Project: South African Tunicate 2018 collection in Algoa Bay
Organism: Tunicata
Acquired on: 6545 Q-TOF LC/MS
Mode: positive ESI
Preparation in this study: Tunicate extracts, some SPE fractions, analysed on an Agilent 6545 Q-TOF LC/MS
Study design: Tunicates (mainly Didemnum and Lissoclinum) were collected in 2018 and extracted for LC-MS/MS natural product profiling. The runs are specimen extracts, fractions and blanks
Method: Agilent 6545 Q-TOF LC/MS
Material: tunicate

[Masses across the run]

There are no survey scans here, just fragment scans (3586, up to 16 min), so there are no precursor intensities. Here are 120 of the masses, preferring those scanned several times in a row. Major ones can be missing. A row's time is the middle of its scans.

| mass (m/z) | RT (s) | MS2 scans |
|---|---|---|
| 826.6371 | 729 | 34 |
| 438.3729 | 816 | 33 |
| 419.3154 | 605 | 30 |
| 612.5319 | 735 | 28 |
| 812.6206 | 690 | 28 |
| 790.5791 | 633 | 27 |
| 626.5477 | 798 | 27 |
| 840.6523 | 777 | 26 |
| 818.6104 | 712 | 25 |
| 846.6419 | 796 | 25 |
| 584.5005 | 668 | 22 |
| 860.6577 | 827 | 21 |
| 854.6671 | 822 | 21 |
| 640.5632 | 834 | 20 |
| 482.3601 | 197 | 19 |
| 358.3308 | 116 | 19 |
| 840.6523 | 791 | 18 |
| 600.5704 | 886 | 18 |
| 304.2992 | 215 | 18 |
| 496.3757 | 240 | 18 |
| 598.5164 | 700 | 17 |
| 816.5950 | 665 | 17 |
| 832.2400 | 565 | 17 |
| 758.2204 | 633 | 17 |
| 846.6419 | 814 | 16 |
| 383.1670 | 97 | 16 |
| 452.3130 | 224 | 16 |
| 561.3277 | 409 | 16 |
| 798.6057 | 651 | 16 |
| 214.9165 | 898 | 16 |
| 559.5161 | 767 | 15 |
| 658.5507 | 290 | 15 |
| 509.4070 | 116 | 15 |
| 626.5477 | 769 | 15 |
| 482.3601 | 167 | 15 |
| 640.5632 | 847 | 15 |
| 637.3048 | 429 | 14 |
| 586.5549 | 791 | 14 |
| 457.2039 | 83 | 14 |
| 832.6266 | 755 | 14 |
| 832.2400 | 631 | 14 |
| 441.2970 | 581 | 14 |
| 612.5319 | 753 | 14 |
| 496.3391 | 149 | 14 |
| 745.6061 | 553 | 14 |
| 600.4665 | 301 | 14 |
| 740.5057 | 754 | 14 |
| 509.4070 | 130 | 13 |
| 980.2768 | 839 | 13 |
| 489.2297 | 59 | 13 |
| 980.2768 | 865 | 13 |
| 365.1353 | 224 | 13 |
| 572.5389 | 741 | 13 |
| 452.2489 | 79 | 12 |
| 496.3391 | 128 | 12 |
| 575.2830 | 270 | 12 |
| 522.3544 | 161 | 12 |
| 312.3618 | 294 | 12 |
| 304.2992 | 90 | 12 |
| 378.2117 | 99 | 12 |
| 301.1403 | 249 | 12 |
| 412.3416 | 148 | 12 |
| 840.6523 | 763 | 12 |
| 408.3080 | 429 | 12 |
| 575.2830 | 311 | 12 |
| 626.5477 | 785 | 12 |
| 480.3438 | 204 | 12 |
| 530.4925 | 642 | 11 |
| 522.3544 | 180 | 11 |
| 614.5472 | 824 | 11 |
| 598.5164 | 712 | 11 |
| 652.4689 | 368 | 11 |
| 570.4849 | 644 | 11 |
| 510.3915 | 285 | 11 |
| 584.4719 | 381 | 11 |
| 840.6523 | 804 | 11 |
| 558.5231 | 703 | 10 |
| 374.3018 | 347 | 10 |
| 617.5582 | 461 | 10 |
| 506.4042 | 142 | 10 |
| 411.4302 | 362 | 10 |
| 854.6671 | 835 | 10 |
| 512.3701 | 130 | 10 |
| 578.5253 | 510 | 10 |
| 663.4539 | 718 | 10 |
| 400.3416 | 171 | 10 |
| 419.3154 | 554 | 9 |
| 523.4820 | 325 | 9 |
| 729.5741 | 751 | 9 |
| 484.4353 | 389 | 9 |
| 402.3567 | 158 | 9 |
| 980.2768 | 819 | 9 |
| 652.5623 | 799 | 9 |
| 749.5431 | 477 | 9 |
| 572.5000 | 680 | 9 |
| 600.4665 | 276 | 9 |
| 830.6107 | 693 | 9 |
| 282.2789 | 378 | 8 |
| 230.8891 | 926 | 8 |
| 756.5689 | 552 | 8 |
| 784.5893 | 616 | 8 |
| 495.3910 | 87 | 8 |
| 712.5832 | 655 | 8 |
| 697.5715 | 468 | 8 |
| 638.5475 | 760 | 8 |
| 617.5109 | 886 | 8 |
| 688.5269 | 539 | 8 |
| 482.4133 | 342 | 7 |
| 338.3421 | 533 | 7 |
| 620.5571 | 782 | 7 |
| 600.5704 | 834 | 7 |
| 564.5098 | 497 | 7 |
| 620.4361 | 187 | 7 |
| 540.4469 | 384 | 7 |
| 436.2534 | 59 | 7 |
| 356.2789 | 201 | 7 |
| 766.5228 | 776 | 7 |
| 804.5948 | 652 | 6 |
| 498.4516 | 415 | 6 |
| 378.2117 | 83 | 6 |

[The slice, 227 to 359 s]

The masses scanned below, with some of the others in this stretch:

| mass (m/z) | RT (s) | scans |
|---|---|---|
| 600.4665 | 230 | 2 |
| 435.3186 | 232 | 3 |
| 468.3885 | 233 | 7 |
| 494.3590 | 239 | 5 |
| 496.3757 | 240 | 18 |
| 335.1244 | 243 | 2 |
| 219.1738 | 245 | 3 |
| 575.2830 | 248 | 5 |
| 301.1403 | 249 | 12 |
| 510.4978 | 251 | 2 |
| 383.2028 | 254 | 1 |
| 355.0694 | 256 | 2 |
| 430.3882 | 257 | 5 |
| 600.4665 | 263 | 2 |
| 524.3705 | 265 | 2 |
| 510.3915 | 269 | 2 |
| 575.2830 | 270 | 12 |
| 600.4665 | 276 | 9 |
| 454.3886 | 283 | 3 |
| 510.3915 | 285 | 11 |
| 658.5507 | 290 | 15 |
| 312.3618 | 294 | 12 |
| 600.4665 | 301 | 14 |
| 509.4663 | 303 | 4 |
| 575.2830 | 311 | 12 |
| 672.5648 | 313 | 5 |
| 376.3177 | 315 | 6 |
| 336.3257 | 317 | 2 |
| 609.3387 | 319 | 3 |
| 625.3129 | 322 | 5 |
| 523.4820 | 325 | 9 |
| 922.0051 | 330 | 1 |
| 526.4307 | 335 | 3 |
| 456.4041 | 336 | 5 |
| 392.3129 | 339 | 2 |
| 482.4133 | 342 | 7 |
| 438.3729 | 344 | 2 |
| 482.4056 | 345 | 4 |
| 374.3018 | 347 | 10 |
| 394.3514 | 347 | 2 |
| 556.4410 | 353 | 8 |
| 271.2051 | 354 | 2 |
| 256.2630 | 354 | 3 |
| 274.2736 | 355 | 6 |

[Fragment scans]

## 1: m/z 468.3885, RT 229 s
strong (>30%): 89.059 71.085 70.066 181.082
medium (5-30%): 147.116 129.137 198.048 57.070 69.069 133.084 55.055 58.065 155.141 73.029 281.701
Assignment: Tentative composition C24H54NO7+. Estimated probability 0.53.
Annotated peaks: 55.055 = C4H7+; 57.070 = C4H9+; 69.069 = C5H9+; 71.085 = C5H11+; 73.029 = C3H5O2+; 147.116 = C11H15+

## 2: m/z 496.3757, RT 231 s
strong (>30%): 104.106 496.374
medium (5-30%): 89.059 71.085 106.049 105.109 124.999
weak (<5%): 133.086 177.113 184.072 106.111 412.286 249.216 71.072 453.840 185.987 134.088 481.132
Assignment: Likely the lipid LPC O-17:0 (C25H54NO6P, [M+H]+). Estimated probability 0.74.
Annotated peaks: 71.085 = C5H11+; 104.106 = C5H14NO+; 124.999 = C2H6O4P+; 184.072 = C5H15NO4P+; 496.374 = C25H55NO6P+ precursor

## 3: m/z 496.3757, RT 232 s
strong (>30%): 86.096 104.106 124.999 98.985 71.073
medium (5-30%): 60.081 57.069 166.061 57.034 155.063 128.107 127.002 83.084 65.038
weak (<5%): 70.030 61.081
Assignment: Tentatively the lipid LPC O-17:0 (C25H54NO6P, [M+H]+). Estimated probability 0.64.
Annotated peaks: 57.034 = C3H5O+; 57.069 = C4H9+; 60.081 = C3H10N+; 65.038 = C5H5+; 86.096 = C5H12N+; 98.985 = H4O4P+; 104.106 = C5H14NO+; 124.999 = C2H6O4P+; 128.107 = C7H14NO+; 166.061 = C9H10O3+•

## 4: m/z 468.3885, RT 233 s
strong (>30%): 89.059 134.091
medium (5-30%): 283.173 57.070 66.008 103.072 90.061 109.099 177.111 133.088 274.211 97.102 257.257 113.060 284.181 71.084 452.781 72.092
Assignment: Composition C24H54NO7+; not identified further. This scan alone may not settle the call.

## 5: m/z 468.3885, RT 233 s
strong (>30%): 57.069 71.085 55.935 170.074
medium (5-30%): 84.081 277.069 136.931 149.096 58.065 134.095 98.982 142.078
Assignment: Tentative composition C24H54NO7+. This scan alone may not settle the call. Estimated probability 0.76.
Annotated peaks: 57.069 = C4H9+; 71.085 = C5H11+; 149.096 = C10H13O+

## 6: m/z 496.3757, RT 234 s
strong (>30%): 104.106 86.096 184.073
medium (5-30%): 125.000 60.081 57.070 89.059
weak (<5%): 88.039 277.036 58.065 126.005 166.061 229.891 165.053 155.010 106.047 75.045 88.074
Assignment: Tentatively the lipid LPC O-17:0 (C25H54NO6P, [M+H]+). Estimated probability 0.66.
Annotated peaks: 57.070 = C4H9+; 60.081 = C3H10N+; 86.096 = C5H12N+; 88.039 = C3H6NO2+; 104.106 = C5H14NO+; 125.000 = C2H6O4P+; 184.073 = C5H15NO4P+

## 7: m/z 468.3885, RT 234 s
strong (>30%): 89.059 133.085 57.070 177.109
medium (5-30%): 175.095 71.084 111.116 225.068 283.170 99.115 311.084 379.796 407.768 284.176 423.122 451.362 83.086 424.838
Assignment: Tentatively Hexaethylene glycol monododecyl ether, CCCCCCCCCCCCOCCOCCOCCOCCOCCOCCO or a related isomer (C24H50O7, [M+NH4]+). This scan alone may not settle the call. Estimated probability 0.59.
Annotated peaks: 57.070 = C4H9+; 83.086 = C6H11+; 451.362 = C24H51O7+ loss of NH3

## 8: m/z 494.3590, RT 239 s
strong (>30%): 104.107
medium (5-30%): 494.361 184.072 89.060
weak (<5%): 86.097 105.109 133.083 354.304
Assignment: Likely the lipid LPC O-17:1 (C25H52NO6P, [M+H]+). Estimated probability 0.89.
Annotated peaks: 86.097 = C5H12N+; 104.107 = C5H14NO+; 494.361 = C25H53NO6P+ precursor

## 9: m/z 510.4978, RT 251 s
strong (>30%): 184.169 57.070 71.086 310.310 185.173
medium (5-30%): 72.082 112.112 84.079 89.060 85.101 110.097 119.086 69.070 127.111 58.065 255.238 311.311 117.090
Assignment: Low-mass fragments fit 119.086 C9H11+, 112.112 C7H14N+, 110.097 C7H12N+, 89.060 C4H9O2+, 85.101 C6H13+, 71.086 C5H11+, 69.070 C5H9+, 58.065 C3H8N+, 57.070 C4H9+. Candidate ion formulas, none certain: C31H64N3O2+, score 0.13.

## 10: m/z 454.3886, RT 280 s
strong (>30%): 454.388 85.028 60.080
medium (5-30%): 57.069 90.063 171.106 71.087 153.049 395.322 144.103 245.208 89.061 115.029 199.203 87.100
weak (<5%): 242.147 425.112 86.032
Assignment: Composition C27H52NO4+; not identified further. This scan alone may not settle the call. Estimated probability 0.98.
Annotated peaks: 57.069 = C4H9+; 85.028 = C4H5O2+; 454.388 = C27H52NO4+ precursor

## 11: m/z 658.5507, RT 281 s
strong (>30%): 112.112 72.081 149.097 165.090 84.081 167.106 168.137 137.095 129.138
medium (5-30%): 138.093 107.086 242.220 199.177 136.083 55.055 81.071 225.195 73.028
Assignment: Low-mass fragments fit 149.097 C10H13O+, 129.138 C7H17N2+, 112.112 C7H14N+, 84.081 C5H10N+, 73.028 C3H5O2+, 72.081 C4H10N+, 55.055 C4H7+.

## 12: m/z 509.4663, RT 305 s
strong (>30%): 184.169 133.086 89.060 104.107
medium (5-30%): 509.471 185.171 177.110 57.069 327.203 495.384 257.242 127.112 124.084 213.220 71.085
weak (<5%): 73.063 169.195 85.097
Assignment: Low-mass fragments fit 127.112 C8H15O+, 104.107 C5H14NO+, 89.060 C4H9O2+, 71.085 C5H11+, 57.069 C4H9+.

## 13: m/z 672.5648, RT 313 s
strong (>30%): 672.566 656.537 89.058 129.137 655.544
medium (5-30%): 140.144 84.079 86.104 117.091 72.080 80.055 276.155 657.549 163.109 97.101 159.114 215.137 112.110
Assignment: Low-mass fragments fit 140.144 C9H18N+, 117.091 C6H13O2+, 97.101 C7H13+, 72.080 C4H10N+.

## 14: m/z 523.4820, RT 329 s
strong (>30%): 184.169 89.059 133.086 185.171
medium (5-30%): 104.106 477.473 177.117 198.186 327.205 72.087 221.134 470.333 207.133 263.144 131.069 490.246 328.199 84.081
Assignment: Low-mass fragments fit 133.086 C6H13O3+, 89.059 C4H9O2+, 84.081 C5H10N+.

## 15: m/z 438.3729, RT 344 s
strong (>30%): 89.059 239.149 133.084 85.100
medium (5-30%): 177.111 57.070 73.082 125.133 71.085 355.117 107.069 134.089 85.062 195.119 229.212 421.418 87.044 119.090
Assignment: Low-mass fragments fit 125.133 C9H17+, 89.059 C4H9O2+, 87.044 C4H7O2+, 85.100 C6H13+, 71.085 C5H11+, 57.070 C4H9+.

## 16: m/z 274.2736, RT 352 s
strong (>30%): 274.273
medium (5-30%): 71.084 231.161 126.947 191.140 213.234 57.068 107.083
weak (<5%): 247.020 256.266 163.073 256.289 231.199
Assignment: Tentative composition C16H36NO2+.

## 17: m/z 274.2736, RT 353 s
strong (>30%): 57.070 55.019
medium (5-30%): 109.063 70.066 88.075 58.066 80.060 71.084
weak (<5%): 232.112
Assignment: Tentatively Lauryldiethanolamine, CCCCCCCCCCCCN(CCO)CCO or a related isomer (C16H35NO2, [M+H]+). Estimated probability 0.61. Class: Fatty Acyls.
Annotated peaks: 57.070 = C4H9+; 58.066 = C3H8N+; 70.066 = C4H8N+; 88.075 = C4H10NO+

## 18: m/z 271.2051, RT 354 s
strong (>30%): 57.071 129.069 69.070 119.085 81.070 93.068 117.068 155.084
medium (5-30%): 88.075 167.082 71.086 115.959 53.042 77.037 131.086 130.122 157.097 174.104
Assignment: Likely formula C19H26O ([M+H]+, ion C19H27O+). Estimated probability 0.72.
Annotated peaks: 57.071 = C4H9+; 69.070 = C5H9+; 71.086 = C5H11+; 81.070 = C6H9+; 119.085 = C9H11+; 129.069 = C10H9+; 131.086 = C10H11+; 174.104 = C12H14O+•

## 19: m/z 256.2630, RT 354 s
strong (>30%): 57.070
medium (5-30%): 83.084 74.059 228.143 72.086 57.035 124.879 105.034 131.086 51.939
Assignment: Composition C16H34NO+; not identified further.

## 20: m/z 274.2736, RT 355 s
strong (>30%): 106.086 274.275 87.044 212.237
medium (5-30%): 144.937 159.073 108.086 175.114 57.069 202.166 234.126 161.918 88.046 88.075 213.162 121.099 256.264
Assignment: Composition C16H36NO2+; not identified further.

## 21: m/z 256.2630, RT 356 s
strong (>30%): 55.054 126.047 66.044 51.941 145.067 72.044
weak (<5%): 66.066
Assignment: Composition C16H34NO+; not identified further. This scan alone may not settle the call.

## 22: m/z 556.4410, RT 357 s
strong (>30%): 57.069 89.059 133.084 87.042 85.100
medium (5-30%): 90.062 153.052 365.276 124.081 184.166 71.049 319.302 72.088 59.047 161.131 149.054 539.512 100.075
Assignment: Composition C28H62NO9+; not identified further.

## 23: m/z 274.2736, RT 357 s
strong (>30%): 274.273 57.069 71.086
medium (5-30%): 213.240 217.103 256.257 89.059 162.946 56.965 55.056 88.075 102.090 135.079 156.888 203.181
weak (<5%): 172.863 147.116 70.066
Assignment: Composition C16H36NO2+; not identified further.

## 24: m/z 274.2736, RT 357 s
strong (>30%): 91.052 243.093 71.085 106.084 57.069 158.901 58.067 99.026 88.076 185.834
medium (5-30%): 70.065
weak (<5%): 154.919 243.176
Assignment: Likely formula C16H35NO2 ([M+H]+, ion C16H36NO2+). Much of the strong signal is not assigned to this ion.

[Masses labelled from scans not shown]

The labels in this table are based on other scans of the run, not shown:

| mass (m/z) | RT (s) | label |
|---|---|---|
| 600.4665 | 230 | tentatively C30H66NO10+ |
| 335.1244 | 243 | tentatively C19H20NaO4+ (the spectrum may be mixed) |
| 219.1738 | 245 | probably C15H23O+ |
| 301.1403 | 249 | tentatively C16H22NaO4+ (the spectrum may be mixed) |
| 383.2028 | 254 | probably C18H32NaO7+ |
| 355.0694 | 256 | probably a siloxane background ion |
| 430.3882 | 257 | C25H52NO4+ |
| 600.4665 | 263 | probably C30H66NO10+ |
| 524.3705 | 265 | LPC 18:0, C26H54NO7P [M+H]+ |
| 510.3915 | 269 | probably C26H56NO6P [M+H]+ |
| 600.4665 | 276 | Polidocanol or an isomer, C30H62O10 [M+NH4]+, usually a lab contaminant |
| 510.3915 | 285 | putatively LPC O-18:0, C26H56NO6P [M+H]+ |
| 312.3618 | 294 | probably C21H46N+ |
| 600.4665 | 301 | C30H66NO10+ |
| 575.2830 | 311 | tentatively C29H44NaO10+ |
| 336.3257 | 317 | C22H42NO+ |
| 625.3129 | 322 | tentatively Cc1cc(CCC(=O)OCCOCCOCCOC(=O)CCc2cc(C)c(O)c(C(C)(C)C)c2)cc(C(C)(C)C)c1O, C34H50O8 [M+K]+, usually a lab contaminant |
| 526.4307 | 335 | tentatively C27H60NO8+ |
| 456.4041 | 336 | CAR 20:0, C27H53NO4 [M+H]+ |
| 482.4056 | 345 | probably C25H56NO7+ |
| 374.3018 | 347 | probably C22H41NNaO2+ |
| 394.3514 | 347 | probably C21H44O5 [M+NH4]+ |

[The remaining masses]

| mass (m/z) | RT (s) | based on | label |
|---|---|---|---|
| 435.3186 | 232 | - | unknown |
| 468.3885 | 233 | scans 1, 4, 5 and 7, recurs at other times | tentatively Hexaethylene glycol monododecyl ether or an isomer, C24H50O7 [M+NH4]+, usually a lab contaminant (perhaps background, or a peak's tail) |
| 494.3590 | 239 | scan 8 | likely LPC O-17:1, C25H52NO6P [M+H]+ |
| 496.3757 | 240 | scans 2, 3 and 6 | likely LPC O-17:0, C25H54NO6P [M+H]+ |
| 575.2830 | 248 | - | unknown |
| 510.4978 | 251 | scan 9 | unknown |
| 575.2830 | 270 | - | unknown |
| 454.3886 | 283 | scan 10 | probably C27H52NO4+ |
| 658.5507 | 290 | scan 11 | unknown |
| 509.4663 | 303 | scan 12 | unknown |
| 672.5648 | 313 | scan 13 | unknown |
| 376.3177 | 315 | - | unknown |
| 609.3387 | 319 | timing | probably [M+Na]+ of the molecule that gives 625.3129 (C34H50O8), usually a lab contaminant |
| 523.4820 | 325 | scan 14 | unknown |
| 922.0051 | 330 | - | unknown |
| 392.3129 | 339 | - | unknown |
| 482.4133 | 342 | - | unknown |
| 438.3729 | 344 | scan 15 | unknown |
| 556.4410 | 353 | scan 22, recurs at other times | probably C28H62NO9+ (perhaps background, or a peak's tail) |
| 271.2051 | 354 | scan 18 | probably C19H26O [M+H]+ |
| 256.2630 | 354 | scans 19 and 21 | probably C16H34NO+ |
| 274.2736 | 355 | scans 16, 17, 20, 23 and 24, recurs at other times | tentatively Lauryldiethanolamine or an isomer, C16H35NO2 [M+H]+, usually a lab contaminant (perhaps background, or a peak's tail) |

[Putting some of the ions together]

- At 322 s, 2 masses probably come from one molecule, tentatively Cc1cc(CCC(=O)OCCOCCOCCOC(=O)CCc2cc(C)c(O)c(C(C)(C)C)c2)cc(C(C)(C)C)c1O (C34H50O8), usually a lab contaminant: 625.3129 [M+K]+ and 609.3387 [M+Na]+.